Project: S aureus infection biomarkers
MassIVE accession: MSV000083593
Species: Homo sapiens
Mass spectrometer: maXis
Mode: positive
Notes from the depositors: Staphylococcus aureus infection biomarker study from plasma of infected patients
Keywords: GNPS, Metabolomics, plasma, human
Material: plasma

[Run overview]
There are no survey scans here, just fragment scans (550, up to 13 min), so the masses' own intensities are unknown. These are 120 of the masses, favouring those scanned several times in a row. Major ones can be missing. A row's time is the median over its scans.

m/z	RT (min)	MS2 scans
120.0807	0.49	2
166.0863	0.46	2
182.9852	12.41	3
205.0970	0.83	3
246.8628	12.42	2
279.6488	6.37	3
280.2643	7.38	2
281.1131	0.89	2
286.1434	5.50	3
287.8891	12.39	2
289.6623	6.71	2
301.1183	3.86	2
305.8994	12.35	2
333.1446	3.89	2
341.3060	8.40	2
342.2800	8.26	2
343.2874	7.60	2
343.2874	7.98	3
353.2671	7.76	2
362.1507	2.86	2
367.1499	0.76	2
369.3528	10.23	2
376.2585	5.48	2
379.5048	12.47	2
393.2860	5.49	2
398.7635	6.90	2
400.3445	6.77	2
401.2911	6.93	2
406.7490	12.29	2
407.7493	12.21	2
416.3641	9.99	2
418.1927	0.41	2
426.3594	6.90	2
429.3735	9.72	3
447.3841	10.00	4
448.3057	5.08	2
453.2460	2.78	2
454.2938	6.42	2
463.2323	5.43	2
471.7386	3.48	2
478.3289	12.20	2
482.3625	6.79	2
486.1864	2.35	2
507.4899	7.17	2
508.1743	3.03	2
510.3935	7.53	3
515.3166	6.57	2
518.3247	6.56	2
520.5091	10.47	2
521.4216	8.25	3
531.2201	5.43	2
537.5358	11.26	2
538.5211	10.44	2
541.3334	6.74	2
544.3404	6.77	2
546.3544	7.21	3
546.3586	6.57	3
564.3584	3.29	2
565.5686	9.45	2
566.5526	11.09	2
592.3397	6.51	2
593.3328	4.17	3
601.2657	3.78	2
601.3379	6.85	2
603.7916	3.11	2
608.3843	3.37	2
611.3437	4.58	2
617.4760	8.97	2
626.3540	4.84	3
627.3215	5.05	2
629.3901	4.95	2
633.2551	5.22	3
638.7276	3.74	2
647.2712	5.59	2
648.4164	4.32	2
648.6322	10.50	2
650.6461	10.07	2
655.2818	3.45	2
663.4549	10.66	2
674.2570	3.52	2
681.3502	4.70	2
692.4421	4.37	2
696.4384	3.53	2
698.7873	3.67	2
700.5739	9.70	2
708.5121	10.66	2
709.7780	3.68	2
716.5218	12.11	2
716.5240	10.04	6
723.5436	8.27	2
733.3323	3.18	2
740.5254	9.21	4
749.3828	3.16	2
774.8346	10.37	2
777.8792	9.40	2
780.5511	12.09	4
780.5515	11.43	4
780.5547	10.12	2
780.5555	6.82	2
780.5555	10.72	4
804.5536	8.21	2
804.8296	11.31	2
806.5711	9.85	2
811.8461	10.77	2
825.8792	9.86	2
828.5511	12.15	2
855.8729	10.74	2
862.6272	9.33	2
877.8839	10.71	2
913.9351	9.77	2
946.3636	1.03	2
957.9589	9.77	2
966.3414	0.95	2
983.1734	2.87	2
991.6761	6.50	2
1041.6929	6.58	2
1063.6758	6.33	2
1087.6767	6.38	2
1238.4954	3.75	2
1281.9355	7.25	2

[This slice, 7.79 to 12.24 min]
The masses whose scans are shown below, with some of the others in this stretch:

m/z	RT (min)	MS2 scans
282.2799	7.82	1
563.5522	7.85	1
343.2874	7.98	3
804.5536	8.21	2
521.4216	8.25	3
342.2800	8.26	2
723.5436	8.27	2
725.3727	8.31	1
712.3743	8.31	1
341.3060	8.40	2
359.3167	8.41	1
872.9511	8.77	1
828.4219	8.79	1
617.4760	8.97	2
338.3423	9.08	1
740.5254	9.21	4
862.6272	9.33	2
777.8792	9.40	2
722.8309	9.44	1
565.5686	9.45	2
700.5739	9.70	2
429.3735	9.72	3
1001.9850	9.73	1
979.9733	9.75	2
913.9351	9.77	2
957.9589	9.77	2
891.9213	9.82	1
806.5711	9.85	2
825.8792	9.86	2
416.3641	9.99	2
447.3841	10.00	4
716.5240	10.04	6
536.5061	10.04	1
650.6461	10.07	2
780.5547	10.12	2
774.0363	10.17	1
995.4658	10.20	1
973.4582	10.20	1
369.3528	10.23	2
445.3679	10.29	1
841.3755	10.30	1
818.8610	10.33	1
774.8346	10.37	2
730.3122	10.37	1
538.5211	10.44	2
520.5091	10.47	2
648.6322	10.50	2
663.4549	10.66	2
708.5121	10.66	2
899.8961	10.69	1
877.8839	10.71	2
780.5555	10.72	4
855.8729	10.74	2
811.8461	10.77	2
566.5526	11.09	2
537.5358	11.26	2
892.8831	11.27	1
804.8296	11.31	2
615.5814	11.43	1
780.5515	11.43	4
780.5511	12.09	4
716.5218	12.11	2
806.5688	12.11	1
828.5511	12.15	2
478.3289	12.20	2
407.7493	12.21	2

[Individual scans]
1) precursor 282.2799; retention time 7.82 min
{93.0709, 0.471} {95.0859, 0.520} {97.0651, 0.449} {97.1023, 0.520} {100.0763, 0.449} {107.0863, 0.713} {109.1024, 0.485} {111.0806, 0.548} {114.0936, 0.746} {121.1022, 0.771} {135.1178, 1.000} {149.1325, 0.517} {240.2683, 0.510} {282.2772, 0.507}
The ion is C18H36NO+. Likely class: Fatty Acyls.
Peaks: m/z 93.0709 C7H9+ | m/z 95.0859 C7H11+ | m/z 97.0651 C6H9O+ | m/z 97.1023 C7H13+ | m/z 100.0763 C5H10NO+ | m/z 107.0863 C8H11+ | m/z 109.1024 C8H13+ | m/z 111.0806 C7H11O+ | m/z 121.1022 C9H13+ | m/z 135.1178 C10H15+ | m/z 149.1325 C11H17+ | m/z 240.2683 C16H34N+ (loss of C2H2O) | m/z 282.2772 precursor

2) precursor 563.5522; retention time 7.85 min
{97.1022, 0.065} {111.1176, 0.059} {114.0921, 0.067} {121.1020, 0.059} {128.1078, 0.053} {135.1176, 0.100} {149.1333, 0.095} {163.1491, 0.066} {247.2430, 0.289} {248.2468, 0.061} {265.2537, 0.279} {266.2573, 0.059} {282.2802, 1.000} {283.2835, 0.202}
The ion is C36H71N2O2+. A better scan would help confirm this.
Peaks: m/z 97.1022 C7H13+ | m/z 111.1176 C8H15+ | m/z 114.0921 C6H12NO+ | m/z 121.1020 C9H13+ | m/z 128.1078 C7H14NO+ | m/z 135.1176 C10H15+ | m/z 149.1333 C11H17+ | m/z 163.1491 C12H19+ | m/z 247.2430 C18H31+ | m/z 265.2537 C18H33O+ | m/z 282.2802 C18H36NO+

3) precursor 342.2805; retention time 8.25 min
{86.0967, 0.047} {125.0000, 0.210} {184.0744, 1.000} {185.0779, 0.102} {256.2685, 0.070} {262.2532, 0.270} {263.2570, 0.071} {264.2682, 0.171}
Tentative formulas, best first: C23H36NO+, score 0.71. If right, neutral C23H35NO, [M+H]+. Assuming C23H36NO+: fragments: 262.2532 C18H32N+, 86.0967 C5H12N+.

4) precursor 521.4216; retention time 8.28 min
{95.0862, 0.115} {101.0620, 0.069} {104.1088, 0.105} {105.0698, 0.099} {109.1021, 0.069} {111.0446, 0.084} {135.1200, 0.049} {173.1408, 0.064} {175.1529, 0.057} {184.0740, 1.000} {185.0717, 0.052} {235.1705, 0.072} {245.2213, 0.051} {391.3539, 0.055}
Small ions: 109.1021 C8H13+, 104.1088 C5H14NO+, 95.0862 C7H11+.

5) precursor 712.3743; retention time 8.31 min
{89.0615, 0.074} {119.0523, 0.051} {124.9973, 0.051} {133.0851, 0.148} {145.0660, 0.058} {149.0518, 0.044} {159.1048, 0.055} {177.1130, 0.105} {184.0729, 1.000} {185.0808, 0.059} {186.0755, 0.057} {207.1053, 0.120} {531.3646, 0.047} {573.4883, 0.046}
Tentative formulas, best first: C36H58NO11S+, score 0.17. Small ions: 89.0615 C4H9O2+.

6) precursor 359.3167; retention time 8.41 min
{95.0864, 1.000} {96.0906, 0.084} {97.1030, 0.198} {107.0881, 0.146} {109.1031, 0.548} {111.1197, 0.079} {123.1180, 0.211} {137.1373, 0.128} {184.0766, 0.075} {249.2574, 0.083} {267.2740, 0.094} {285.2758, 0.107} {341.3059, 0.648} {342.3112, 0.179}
Probably MG 18:0, C21H42O4, as [M+H]+. A better scan would help confirm this.
Peaks: m/z 95.0864 C7H11+ | m/z 97.1030 C7H13+ | m/z 123.1180 C9H15+ | m/z 249.2574 C18H33+ | m/z 341.3059 C21H41O3+ (loss of H2O)

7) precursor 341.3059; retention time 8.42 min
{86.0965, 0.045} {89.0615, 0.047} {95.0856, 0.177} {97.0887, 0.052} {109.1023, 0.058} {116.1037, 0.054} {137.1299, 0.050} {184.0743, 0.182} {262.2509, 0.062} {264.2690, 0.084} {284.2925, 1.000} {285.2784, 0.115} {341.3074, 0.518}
Comes out with scan 6, and together they fit one molecule, C21H42O4, as [M+H]+ there and [M+H-H2O]+ here. That would make the ion C21H41O3+.

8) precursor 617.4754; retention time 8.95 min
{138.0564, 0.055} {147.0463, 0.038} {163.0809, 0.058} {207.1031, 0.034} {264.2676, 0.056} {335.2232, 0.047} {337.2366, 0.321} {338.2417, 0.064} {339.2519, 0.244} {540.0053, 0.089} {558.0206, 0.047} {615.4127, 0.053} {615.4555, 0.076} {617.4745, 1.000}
Ion C36H66NaO6+, likely [M+Na]+ of C36H66O6; structure open. A better scan would help confirm this.
Peaks: m/z 207.1031 C12H15O3+ | m/z 617.4745 precursor

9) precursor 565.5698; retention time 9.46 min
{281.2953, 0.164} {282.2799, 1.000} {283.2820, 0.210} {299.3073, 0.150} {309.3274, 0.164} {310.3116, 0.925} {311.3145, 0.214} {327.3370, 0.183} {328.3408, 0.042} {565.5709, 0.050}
[M+H]+ of C36H72N2O2; probably N-[2-(hexadecanoylamino)ethyl]octadecanamide, CCCCCCCCCCCCCCCCCC(=O)NCCNC(=O)CCCCCCCCCCCCCCC or a near isomer.
Peaks: m/z 281.2953 C18H37N2+ | m/z 282.2799 C18H36NO+ | m/z 299.3073 C18H39N2O+ | m/z 309.3274 C20H41N2+ | m/z 310.3116 C20H40NO+ | m/z 327.3370 C20H43N2O+ | m/z 565.5709 precursor

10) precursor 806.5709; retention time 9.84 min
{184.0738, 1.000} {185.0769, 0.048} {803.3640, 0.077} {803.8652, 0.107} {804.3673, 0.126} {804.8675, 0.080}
Fragments are those of a phosphatidylcholine. Mass fits PC 38:6, C46H80NO8P, as [M+H]+. Sum composition; the individual chains are not resolved.
Peaks: m/z 184.0738 C5H15NO4P+

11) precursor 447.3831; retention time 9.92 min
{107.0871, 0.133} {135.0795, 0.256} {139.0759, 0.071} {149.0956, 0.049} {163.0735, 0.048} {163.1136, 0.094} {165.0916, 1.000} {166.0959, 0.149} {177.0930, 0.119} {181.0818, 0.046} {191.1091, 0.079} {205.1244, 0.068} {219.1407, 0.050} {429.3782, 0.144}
Ion C29H51O3+, likely [M+H]+ of C29H50O3; structure open.
Peaks: m/z 107.0871 C8H11+ | m/z 135.0795 C9H11O+ | m/z 139.0759 C8H11O2+ | m/z 149.0956 C10H13O+ | m/z 163.1136 C11H15O+ | m/z 165.0916 C10H13O2+ | m/z 177.0930 C11H13O2+ | m/z 191.1091 C12H15O2+ | m/z 205.1244 C13H17O2+ | m/z 219.1407 C14H19O2+
Candidates for C29H50O3 [M+H]+, with the chance of each: Tocopherylquinone, CC1=C(C)C(=O)C(CCC(C)(O)CCCC(C)CCCC(C)CCCC(C)C)=C(C)C1=O 0.50 | CC1=C(C)C(=O)C2(CCC(C)CCCC(C)CCCC(C)CCCC(C)C)OC2(C)C1=O 0.06 | CC1=C(C)C2=C(CCC(C)(CCCC(C)CCCC(C)CCCC(C)C)O2)C(C)(O)C1=O 0.06 | Cc1c(O)c(C)c2c(c1CO)OC(C)(CCCC(C)CCCC(C)CCCC(C)C)CC2 0.05 | CC1=C(C)C(C)(O)C(=O)C2=C1OC(C)(CCCC(C)CCCC(C)CCCC(C)C)CC2 0.04 | something else 0.29

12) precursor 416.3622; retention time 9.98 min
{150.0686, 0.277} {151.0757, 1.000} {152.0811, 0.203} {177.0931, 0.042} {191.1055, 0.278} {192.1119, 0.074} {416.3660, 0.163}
Tentative formulas, best first: C26H46N3O+, score 0.37.

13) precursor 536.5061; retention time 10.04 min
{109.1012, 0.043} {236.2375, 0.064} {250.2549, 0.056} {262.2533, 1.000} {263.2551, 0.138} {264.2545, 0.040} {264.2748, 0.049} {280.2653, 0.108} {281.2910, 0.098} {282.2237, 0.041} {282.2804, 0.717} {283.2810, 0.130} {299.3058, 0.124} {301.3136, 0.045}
Ion C34H66NO3+, likely [M+H]+ of C34H65NO3; structure open. Likely class: Sphingolipids.
Peaks: m/z 109.1012 C8H13+ | m/z 236.2375 C16H30N+ | m/z 250.2549 C17H32N+ | m/z 262.2533 C18H32N+ | m/z 280.2653 C18H34NO+ | m/z 282.2804 C18H36NO+ | m/z 301.3136 C19H41O2+

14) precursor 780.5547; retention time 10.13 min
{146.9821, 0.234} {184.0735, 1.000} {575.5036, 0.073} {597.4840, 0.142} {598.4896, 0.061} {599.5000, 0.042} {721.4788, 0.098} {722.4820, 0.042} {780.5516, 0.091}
Best ion formula, uncertain: C42H80NNaO8P+.
Peaks: m/z 146.9821 C2H5NaO4P+ | m/z 721.4788 C39H71NaO8P+ (loss of C3H9N) | m/z 780.5516 precursor

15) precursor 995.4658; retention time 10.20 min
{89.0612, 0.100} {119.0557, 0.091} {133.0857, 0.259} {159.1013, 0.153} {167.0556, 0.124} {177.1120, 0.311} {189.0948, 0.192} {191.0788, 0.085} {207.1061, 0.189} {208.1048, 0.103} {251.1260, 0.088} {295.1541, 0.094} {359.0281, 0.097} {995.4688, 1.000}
Small ions: 89.0612 C4H9O2+.

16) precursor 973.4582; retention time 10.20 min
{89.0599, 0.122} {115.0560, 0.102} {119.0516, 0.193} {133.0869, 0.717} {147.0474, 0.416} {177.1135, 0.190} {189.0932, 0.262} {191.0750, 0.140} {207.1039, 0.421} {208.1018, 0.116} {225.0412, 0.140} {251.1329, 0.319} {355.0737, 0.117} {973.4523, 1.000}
Small ions: 89.0599 C4H9O2+.

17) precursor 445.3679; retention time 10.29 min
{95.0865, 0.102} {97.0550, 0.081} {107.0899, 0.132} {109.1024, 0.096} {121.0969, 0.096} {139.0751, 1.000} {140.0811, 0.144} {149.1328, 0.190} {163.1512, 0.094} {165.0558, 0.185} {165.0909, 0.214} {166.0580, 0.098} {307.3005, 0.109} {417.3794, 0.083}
The ion is C29H49O3+.
Peaks: m/z 95.0865 C7H11+ | m/z 109.1024 C8H13+ | m/z 139.0751 C8H11O2+ | m/z 149.1328 C11H17+ | m/z 165.0558 C9H9O3+ | m/z 165.0909 C10H13O2+ | m/z 307.3005 C21H39O+

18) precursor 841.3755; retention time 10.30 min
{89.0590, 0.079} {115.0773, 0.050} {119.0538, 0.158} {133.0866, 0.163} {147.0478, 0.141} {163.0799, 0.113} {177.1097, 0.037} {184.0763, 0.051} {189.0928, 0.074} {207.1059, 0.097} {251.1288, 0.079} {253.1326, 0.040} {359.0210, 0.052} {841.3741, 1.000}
Small ions: 115.0773 C6H11O2+, 89.0590 C4H9O2+.

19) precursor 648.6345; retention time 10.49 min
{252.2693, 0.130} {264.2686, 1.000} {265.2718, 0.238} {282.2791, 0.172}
Tentatively the lipid Cer 42:2;O2 (C42H81NO3, [M+H]+).
Peaks: m/z 252.2693 C17H34N+ | m/z 264.2686 C18H34N+ | m/z 282.2791 C18H36NO+

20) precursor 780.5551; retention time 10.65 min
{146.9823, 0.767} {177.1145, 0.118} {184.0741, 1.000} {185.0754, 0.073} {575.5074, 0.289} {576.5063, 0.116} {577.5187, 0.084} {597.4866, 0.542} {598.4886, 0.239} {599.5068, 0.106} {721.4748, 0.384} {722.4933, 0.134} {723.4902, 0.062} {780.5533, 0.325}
Best ion formula, uncertain: C42H80NNaO8P+. Likely class: Glycerophospholipids.
Peaks: m/z 146.9823 C2H5NaO4P+ | m/z 721.4748 C39H71NaO8P+ (loss of C3H9N) | m/z 723.4902 C39H73NaO8P+ (loss of C3H7N) | m/z 780.5533 precursor

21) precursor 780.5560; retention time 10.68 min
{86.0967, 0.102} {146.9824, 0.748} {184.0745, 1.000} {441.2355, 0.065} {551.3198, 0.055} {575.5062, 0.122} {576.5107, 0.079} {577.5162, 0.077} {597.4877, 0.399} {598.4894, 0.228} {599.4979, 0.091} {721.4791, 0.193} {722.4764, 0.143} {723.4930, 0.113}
Best ion formula, uncertain: C42H80NNaO8P+.
Peaks: m/z 86.0967 C5H12N+ | m/z 146.9824 C2H5NaO4P+ | m/z 441.2355 C21H39NaO6P+ | m/z 721.4791 C39H71NaO8P+ (loss of C3H9N) | m/z 722.4764 C38H70NNaO8P+ (loss of C4H10) | m/z 723.4930 C39H73NaO8P+ (loss of C3H7N)

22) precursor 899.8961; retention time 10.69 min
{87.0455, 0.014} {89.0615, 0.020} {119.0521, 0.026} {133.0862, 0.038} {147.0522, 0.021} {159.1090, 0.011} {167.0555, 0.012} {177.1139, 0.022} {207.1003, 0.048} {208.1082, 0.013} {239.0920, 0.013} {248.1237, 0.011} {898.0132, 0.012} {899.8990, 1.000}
Small ions: 89.0615 C4H9O2+, 87.0455 C4H7O2+.

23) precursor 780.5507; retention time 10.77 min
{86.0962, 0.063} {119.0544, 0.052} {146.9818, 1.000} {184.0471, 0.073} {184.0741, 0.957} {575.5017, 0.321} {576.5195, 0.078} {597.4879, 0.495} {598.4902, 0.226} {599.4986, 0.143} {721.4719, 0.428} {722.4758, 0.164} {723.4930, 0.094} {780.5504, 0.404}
Best ion formula, uncertain: C42H80NNaO8P+.
Peaks: m/z 86.0962 C5H12N+ | m/z 146.9818 C2H5NaO4P+ | m/z 723.4930 C39H73NaO8P+ (loss of C3H7N) | m/z 780.5504 precursor

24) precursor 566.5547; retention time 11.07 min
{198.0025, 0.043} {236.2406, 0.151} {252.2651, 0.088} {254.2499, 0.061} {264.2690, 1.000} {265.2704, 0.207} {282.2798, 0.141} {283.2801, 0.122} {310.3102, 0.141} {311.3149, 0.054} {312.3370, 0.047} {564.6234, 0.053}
Tentatively the lipid Cer 36:1;O2 (C36H71NO3, [M+H]+).
Peaks: m/z 254.2499 C16H32NO+ | m/z 264.2690 C18H34N+ | m/z 282.2798 C18H36NO+ | m/z 310.3102 C20H40NO+

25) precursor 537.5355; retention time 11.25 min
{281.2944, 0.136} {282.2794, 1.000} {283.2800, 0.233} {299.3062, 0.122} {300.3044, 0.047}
Tentatively N-[2-(hexadecanoylamino)ethyl]hexadecanamide, CCCCCCCCCCCCCCCC(=O)NCCNC(=O)CCCCCCCCCCCCCCC or a related isomer (C34H68N2O2, [M+H]+).
Peaks: m/z 281.2944 C18H37N2+ | m/z 282.2794 C18H36NO+ | m/z 299.3062 C18H39N2O+

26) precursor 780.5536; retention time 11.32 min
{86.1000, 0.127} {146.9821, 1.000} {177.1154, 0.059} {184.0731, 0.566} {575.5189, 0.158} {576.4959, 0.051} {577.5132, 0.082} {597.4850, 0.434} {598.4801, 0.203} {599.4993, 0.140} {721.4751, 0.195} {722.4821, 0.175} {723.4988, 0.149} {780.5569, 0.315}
Best ion formula, uncertain: C44H79NO8P+.
Peaks: m/z 184.0731 C5H15NO4P+ | m/z 721.4751 C41H70O8P+ (loss of C3H9N) | m/z 722.4821 C40H69NO8P+ (loss of C4H10) | m/z 723.4988 C41H72O8P+ (loss of C3H7N) | m/z 780.5569 precursor

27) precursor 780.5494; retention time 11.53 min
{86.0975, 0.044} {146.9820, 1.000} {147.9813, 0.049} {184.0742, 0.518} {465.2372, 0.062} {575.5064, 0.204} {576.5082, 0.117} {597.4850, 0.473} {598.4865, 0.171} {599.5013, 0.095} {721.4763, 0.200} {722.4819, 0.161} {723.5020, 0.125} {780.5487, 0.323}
Tentatively the lipid PC 34:2 (C42H80NO8P, [M+Na]+).
Peaks: m/z 86.0975 C5H12N+ | m/z 146.9820 C2H5NaO4P+ | m/z 147.9813 C3H3NO4P+ | m/z 465.2372 C23H39NaO6P+ | m/z 721.4763 C39H71NaO8P+ (loss of C3H9N) | m/z 722.4819 C38H70NNaO8P+ (loss of C4H10) | m/z 723.5020 C39H73NaO8P+ (loss of C3H7N) | m/z 780.5487 precursor

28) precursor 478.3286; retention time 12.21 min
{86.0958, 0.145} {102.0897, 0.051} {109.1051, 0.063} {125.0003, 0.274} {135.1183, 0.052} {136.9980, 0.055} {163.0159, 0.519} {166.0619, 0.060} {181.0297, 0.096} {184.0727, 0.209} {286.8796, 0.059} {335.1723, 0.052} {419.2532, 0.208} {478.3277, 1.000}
The ion is C24H49NO6P+. Likely class: Glycerophospholipids.
Peaks: m/z 86.0958 C5H12N+ | m/z 125.0003 C2H6O4P+ | m/z 135.1183 C10H15+ | m/z 163.0159 C5H8O4P+ | m/z 166.0619 C5H13NO3P+ | m/z 184.0727 C5H15NO4P+ | m/z 419.2532 C21H40O6P+ (loss of C3H9N) | m/z 478.3277 precursor

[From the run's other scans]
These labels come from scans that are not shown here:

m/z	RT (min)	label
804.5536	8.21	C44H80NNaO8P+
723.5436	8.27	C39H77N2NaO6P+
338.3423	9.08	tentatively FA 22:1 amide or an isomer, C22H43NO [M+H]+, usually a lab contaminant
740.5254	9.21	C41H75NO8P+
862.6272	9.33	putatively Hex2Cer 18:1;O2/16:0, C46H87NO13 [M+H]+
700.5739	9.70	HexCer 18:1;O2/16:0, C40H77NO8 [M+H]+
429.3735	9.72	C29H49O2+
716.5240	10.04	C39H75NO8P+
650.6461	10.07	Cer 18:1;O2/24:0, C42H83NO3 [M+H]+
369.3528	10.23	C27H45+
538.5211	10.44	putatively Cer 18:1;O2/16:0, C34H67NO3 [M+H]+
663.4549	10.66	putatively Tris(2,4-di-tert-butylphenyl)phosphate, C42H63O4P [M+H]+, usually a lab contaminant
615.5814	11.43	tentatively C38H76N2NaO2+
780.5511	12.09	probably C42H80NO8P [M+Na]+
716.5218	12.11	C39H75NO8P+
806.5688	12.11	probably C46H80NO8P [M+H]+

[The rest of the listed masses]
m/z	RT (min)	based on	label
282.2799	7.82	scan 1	C18H36NO+
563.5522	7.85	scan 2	probably C36H71N2O2+
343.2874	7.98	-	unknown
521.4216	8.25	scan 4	unknown
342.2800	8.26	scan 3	unknown
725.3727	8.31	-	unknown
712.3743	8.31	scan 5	unknown
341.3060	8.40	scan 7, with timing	probably [M+H-H2O]+ of the molecule that gives 359.3167 (likely MG 18:0)
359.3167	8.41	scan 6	likely MG 18:0, C21H42O4 [M+H]+
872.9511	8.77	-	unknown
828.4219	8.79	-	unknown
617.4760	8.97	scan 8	probably C36H66O6 [M+Na]+
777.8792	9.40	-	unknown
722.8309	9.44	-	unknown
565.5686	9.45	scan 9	likely N-[2-(hexadecanoylamino)ethyl]octadecanamide or an isomer, C36H72N2O2 [M+H]+, usually a lab contaminant
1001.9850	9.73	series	likely an ethoxylated polymer, one of a series 44.026 Da apart in neutral mass
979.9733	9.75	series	likely an ethoxylated polymer, one of a series 44.026 Da apart in neutral mass
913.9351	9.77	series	likely an ethoxylated polymer, one of a series 44.026 Da apart in neutral mass
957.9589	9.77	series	likely an ethoxylated polymer, one of a series 44.026 Da apart in neutral mass
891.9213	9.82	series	likely an ethoxylated polymer, one of a series 44.026 Da apart in neutral mass
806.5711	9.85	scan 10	PC 38:6, C46H80NO8P [M+H]+
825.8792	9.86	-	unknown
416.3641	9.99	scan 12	unknown
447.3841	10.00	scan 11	probably C29H50O3 [M+H]+
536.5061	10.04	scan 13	probably C34H65NO3 [M+H]+
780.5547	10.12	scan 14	tentatively C42H80NNaO8P+
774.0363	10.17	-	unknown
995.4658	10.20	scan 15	unknown
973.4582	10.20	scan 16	unknown
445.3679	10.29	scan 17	C29H49O3+
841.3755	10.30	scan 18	unknown
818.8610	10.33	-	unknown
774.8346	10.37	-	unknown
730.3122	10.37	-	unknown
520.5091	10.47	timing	probably [M+H-H2O]+ of the molecule that gives 538.5211 (putatively Cer 18:1;O2/16:0)
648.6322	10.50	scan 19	tentatively Cer 42:2;O2, C42H81NO3 [M+H]+
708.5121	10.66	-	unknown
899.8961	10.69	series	likely an ethoxylated polymer, one of a series 44.026 Da apart in neutral mass
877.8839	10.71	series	likely an ethoxylated polymer, one of a series 44.026 Da apart in neutral mass
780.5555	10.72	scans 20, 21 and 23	tentatively C42H80NNaO8P+
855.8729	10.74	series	likely an ethoxylated polymer, one of a series 44.026 Da apart in neutral mass
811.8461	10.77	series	likely an ethoxylated polymer, one of a series 44.026 Da apart in neutral mass
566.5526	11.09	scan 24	tentatively Cer 36:1;O2, C36H71NO3 [M+H]+
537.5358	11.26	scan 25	tentatively N-[2-(hexadecanoylamino)ethyl]hexadecanamide or an isomer, C34H68N2O2 [M+H]+, usually a lab contaminant
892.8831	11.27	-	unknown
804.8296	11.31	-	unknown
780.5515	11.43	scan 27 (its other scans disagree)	tentatively PC 34:2, C42H80NO8P [M+Na]+
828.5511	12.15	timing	probably [M+Na]+ of the molecule that gives 806.5688 (C46H80NO8P)
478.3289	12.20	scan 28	C24H49NO6P+
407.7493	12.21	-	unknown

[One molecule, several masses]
- At 8.41 min, 2 masses probably come from one molecule, likely MG 18:0 (C21H42O4): 359.3167 [M+H]+ and 341.3060 [M+H-H2O]+.
- At 10.44 min, 2 masses probably come from one molecule, putatively Cer 18:1;O2/16:0 (C34H67NO3): 538.5211 [M+H]+ and 520.5091 [M+H-H2O]+.
- At 12.11 min, 2 masses probably come from one molecule, C46H80NO8P: 806.5688 [M+H]+ and 828.5511 [M+Na]+.